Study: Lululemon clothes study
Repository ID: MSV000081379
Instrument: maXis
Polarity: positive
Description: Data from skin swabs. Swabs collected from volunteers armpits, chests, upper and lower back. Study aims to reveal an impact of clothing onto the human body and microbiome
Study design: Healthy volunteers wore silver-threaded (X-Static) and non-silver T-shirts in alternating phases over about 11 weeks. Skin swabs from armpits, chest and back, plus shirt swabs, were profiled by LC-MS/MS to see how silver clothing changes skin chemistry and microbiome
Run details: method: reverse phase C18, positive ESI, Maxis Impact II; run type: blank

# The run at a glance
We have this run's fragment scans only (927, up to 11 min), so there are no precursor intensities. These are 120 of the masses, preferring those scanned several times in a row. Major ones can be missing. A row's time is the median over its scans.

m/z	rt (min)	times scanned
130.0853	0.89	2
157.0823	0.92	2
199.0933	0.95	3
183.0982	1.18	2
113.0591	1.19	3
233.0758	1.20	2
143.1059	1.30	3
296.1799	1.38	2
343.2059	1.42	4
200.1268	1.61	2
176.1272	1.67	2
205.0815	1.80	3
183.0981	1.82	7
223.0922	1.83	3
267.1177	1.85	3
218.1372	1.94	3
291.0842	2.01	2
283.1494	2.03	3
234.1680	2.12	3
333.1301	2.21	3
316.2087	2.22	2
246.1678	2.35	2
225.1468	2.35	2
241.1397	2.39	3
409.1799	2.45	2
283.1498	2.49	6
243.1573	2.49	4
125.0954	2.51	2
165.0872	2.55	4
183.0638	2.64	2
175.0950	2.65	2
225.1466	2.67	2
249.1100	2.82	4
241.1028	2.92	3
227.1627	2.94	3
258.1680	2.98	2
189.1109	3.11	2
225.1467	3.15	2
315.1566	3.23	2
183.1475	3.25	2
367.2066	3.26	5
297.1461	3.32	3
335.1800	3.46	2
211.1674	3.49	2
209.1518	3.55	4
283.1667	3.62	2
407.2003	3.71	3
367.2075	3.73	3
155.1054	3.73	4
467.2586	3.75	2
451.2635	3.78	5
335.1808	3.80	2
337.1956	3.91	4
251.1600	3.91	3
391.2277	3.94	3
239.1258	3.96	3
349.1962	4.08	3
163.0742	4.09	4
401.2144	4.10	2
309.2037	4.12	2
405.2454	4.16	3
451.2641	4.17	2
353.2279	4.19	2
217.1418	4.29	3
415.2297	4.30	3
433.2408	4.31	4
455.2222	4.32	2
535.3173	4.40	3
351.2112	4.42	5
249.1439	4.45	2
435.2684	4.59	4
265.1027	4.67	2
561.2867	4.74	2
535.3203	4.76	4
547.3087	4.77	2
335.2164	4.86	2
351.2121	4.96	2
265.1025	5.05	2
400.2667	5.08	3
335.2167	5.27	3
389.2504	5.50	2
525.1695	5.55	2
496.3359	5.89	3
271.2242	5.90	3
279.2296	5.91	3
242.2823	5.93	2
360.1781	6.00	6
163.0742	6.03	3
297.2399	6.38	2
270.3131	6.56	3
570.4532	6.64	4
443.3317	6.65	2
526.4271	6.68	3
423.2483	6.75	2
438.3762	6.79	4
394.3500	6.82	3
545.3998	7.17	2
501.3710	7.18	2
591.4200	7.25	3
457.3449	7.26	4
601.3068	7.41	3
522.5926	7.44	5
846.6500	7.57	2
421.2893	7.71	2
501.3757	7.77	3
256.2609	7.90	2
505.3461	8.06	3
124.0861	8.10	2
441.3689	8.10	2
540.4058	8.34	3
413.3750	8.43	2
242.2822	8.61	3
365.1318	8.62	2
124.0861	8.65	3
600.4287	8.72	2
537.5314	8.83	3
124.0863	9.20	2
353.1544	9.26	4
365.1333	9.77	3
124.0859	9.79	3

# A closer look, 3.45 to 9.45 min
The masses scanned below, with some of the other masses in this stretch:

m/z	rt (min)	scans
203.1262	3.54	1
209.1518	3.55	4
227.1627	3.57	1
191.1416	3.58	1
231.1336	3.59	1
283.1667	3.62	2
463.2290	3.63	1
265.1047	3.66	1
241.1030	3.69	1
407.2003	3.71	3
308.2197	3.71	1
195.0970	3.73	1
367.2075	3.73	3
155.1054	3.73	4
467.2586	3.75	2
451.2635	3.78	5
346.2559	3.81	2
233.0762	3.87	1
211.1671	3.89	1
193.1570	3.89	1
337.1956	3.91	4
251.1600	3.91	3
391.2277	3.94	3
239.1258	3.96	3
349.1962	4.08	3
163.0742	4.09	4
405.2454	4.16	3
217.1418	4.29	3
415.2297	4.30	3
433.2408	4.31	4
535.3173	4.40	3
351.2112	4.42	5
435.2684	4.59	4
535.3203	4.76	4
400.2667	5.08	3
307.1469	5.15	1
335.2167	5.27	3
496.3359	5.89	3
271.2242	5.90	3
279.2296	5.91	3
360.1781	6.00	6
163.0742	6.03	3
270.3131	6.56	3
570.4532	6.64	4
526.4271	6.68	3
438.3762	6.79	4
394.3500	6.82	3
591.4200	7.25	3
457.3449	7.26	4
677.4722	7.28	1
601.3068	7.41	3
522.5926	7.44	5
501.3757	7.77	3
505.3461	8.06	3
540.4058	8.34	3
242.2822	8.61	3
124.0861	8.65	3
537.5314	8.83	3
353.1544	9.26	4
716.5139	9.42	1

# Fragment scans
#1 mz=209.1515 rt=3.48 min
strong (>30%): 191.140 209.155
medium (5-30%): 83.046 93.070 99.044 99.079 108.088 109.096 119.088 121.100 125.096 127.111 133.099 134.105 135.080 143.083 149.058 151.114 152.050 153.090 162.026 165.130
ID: Composition C13H21O2+; not identified further. A better scan would help confirm this.

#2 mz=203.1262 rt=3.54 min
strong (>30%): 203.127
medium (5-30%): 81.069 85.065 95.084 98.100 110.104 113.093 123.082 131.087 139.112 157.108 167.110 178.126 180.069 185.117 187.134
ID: Composition C10H19O4+; not identified further. A better scan would help confirm this.

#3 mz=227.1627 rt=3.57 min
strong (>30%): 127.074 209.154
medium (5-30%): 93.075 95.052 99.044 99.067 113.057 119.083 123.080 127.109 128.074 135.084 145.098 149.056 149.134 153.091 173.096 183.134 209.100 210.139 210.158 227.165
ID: Composition C13H23O3+; not identified further. A better scan would help confirm this. Much of the strong signal is not assigned to this ion.

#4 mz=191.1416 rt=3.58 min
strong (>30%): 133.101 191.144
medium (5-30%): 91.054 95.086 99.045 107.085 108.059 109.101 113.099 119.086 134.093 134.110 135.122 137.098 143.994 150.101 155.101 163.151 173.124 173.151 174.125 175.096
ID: Best ion formula, uncertain: C13H19O+. (p = 0.59).
Structure candidates for C13H18O [M+H]+, most likely first: 4-(2,4,4-trimethylcyclohexa-1,5-dien-1-yl)but-3-en-2-one, CC(=O)C=CC1=C(C)CC(C)(C)C=C1 (9%) | 3-(4-Isopropylphenyl)isobutyraldehyde, CC(C=O)Cc1ccc(C(C)C)cc1 (6%) | 4-(2,6,6-trimethylcyclohex-2-en-1-ylidene)but-3-en-2-one, CC(=O)C=C=C1C(C)=CCCC1(C)C (4%) | 4-(2,3,3-trimethylcyclohexa-1,5-dien-1-yl)but-3-en-2-one, CC(=O)C=CC1=C(C)C(C)(C)CC=C1 (3%) | none of these (78%)
Annotated peaks: m/z 91.054 C7H7+ | m/z 95.086 C7H11+ | m/z 107.085 C8H11+ | m/z 109.101 C8H13+ | m/z 119.086 C9H11+ | m/z 133.101 C10H13+ | m/z 137.098 C9H13O+ | m/z 191.144 C13H19O+ precursor

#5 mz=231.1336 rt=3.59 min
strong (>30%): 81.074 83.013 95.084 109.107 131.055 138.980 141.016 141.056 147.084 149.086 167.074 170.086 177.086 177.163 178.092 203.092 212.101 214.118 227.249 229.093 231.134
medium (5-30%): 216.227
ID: Best ion formula, uncertain: C13H20NaO2+. This ion alone may not settle the call. Much of the strong signal is not assigned to this ion.

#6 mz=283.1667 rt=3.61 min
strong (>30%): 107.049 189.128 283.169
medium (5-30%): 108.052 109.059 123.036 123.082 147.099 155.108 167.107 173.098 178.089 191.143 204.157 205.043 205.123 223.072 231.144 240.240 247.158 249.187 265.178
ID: Best ion formula, uncertain: C19H23O2+. A better scan would help confirm this. (p = 0.90).
Annotated peaks: m/z 107.049 C7H7O+ | m/z 155.108 C9H15O2+ | m/z 167.107 C10H15O2+ | m/z 173.098 C12H13O+ | m/z 189.128 C13H17O+ | m/z 191.143 C13H19O+ | m/z 205.123 C13H17O2+ | m/z 283.169 C19H23O2+ precursor

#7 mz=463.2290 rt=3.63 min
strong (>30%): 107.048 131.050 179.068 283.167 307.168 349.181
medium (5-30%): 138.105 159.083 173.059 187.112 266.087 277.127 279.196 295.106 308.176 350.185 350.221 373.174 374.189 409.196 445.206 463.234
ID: Tentatively OCC1OC(OC(CCCCc2ccc(O)cc2)CCc2ccc(O)cc2)C(O)C(O)C1O or a related isomer (C25H34O8, [M+H]+). A better scan would help confirm this. (p = 0.54).
Structure candidates for C25H34O8 [M+H]+, most likely first: OCC1OC(OC(CCCCc2ccc(O)cc2)CCc2ccc(O)cc2)C(O)C(O)C1O (22%) | none of these (78%)
Annotated peaks: m/z 107.048 C7H7O+ | m/z 131.050 C9H7O+ | m/z 173.059 C11H9O2+ | m/z 187.112 C13H15O+ | m/z 277.127 C12H21O7+ | m/z 279.196 C17H27O3+ | m/z 283.167 C19H23O2+ | m/z 349.181 C23H25O3+ | m/z 463.234 C25H35O8+ precursor

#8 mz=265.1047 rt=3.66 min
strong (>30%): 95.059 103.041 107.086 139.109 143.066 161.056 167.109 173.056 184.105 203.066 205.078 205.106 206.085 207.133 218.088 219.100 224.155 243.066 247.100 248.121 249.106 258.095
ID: Best ion formula, uncertain: C14H17O5+. A better scan would help confirm this. Much of the strong signal is not assigned to this ion.

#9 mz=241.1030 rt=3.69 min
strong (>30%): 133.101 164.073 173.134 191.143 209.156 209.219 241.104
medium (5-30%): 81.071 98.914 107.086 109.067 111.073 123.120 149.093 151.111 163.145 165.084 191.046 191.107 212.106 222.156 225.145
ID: Fragments with one fitting formula: 107.086 C8H11+, 81.071 C6H9+.

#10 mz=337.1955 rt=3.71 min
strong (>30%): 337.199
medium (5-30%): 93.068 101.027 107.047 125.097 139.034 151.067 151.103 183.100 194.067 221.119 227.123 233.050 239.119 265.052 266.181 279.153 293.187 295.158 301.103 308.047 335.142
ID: Best ion formula, uncertain: C17H30NaO5+. This ion alone may not settle the call.

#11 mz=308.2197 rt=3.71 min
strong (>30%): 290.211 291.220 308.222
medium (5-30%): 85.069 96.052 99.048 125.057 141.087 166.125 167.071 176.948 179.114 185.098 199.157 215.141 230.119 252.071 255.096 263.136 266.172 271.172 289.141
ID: Best ion formula, uncertain: C18H30NO3+. A better scan would help confirm this. Much of the strong signal is not assigned to this ion.

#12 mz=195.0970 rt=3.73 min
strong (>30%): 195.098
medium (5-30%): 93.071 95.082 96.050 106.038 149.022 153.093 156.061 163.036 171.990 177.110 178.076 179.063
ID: Best ion formula, uncertain: C9H16NaO3+. A better scan would help confirm this.

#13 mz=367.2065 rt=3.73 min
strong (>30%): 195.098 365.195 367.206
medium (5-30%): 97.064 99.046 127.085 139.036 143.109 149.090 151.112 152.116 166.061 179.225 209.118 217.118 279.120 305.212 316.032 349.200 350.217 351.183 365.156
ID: Fragments with one fitting formula: 149.090 C5H13N2O3+, 99.046 C5H7O2+.

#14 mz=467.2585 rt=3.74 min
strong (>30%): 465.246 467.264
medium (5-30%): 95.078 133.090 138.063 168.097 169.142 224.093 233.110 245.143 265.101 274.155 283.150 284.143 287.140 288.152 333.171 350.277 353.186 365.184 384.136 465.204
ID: No confident match or formula.

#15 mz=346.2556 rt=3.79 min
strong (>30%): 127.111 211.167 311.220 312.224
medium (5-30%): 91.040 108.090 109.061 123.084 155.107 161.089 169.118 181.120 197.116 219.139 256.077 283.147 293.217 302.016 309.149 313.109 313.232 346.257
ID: Best ion formula, uncertain: C18H36NO5+. A better scan would help confirm this. Much of the strong signal is not assigned to this ion.

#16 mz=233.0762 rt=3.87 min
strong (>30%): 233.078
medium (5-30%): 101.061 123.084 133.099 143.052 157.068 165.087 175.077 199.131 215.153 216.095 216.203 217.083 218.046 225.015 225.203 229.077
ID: Best ion formula, uncertain: C11H14NaO4+. This ion alone may not settle the call.

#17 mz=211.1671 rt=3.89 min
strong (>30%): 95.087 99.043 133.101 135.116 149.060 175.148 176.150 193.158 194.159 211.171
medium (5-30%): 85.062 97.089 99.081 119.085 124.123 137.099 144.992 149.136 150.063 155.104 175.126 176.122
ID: Best ion formula, uncertain: C13H23O2+. (p = 0.76).
Annotated peaks: m/z 95.087 C7H11+ | m/z 99.043 C5H7O2+ | m/z 99.081 C6H11O+ | m/z 133.101 C10H13+ | m/z 135.116 C10H15+ | m/z 175.148 C13H19+ | m/z 193.158 C13H21O+ | m/z 211.171 C13H23O2+ precursor

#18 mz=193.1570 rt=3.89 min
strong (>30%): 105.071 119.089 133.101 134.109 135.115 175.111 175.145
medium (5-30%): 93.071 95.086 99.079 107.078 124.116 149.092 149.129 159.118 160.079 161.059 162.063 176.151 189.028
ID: Composition C13H21O+; not identified further.

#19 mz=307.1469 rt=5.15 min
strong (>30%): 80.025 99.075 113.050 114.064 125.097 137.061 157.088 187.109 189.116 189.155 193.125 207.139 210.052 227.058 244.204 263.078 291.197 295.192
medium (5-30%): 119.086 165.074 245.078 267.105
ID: Best ion formula, uncertain: C24H19+. Possibly formed in the source. Much of the strong signal is not assigned to this ion.

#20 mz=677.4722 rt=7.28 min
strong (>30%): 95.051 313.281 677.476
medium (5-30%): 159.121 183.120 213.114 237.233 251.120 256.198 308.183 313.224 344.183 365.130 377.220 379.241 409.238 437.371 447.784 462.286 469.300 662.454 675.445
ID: Best ion formula, uncertain: C34H70NaO11+. This ion alone may not settle the call.

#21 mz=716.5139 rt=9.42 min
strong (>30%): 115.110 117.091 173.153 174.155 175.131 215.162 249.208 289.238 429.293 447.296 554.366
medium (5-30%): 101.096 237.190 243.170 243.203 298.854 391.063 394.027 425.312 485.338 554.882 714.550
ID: Best ion formula, uncertain: C35H74NO13+. The call may need more than this one scan.

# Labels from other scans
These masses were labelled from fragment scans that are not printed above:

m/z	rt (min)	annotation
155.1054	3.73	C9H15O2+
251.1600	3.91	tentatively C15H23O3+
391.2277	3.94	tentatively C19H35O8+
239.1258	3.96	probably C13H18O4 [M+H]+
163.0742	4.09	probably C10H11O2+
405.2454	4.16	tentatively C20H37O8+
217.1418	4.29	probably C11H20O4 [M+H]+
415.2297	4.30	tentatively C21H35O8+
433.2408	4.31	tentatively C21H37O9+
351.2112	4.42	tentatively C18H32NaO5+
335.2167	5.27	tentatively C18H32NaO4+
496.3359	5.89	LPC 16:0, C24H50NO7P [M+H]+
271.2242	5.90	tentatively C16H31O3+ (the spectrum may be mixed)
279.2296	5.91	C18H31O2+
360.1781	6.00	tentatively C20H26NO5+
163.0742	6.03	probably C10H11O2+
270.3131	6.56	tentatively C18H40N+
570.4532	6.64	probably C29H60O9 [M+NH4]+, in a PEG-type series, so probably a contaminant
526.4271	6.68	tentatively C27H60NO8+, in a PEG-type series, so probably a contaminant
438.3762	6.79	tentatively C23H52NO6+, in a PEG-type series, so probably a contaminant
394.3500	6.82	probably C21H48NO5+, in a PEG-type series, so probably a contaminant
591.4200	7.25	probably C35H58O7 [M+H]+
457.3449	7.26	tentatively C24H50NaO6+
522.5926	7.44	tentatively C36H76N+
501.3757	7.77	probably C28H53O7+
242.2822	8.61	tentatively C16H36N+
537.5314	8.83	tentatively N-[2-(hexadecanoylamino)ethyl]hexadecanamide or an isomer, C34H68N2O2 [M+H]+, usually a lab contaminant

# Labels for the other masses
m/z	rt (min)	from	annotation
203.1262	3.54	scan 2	probably C10H19O4+
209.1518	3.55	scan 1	probably C13H21O2+
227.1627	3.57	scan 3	probably C13H23O3+ (the spectrum may be mixed)
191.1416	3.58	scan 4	tentatively C13H19O+
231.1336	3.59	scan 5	tentatively C13H20NaO2+ (the spectrum may be mixed)
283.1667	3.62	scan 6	tentatively C19H23O2+
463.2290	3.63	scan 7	tentatively OCC1OC(OC(CCCCc2ccc(O)cc2)CCc2ccc(O)cc2)C(O)C(O)C1O or an isomer, C25H34O8 [M+H]+
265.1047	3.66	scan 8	tentatively C14H17O5+ (the spectrum may be mixed)
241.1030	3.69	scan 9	unknown
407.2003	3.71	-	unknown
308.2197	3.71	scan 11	tentatively C18H30NO3+ (the spectrum may be mixed)
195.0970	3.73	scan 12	tentatively C9H16NaO3+
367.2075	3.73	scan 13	unknown
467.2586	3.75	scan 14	unknown
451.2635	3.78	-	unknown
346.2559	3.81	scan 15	tentatively C18H36NO5+ (the spectrum may be mixed)
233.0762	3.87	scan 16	tentatively C11H14NaO4+
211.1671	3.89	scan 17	tentatively C13H23O2+
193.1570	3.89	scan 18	probably C13H21O+
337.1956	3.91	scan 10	tentatively C17H30NaO5+
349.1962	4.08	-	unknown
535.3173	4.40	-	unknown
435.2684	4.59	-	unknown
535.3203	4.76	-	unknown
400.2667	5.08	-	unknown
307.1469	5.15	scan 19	tentatively C24H19+ (the spectrum may be mixed)
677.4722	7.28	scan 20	tentatively C34H70NaO11+
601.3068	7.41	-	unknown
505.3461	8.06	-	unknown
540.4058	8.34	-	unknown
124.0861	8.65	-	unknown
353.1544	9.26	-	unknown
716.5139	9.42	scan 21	tentatively C35H74NO13+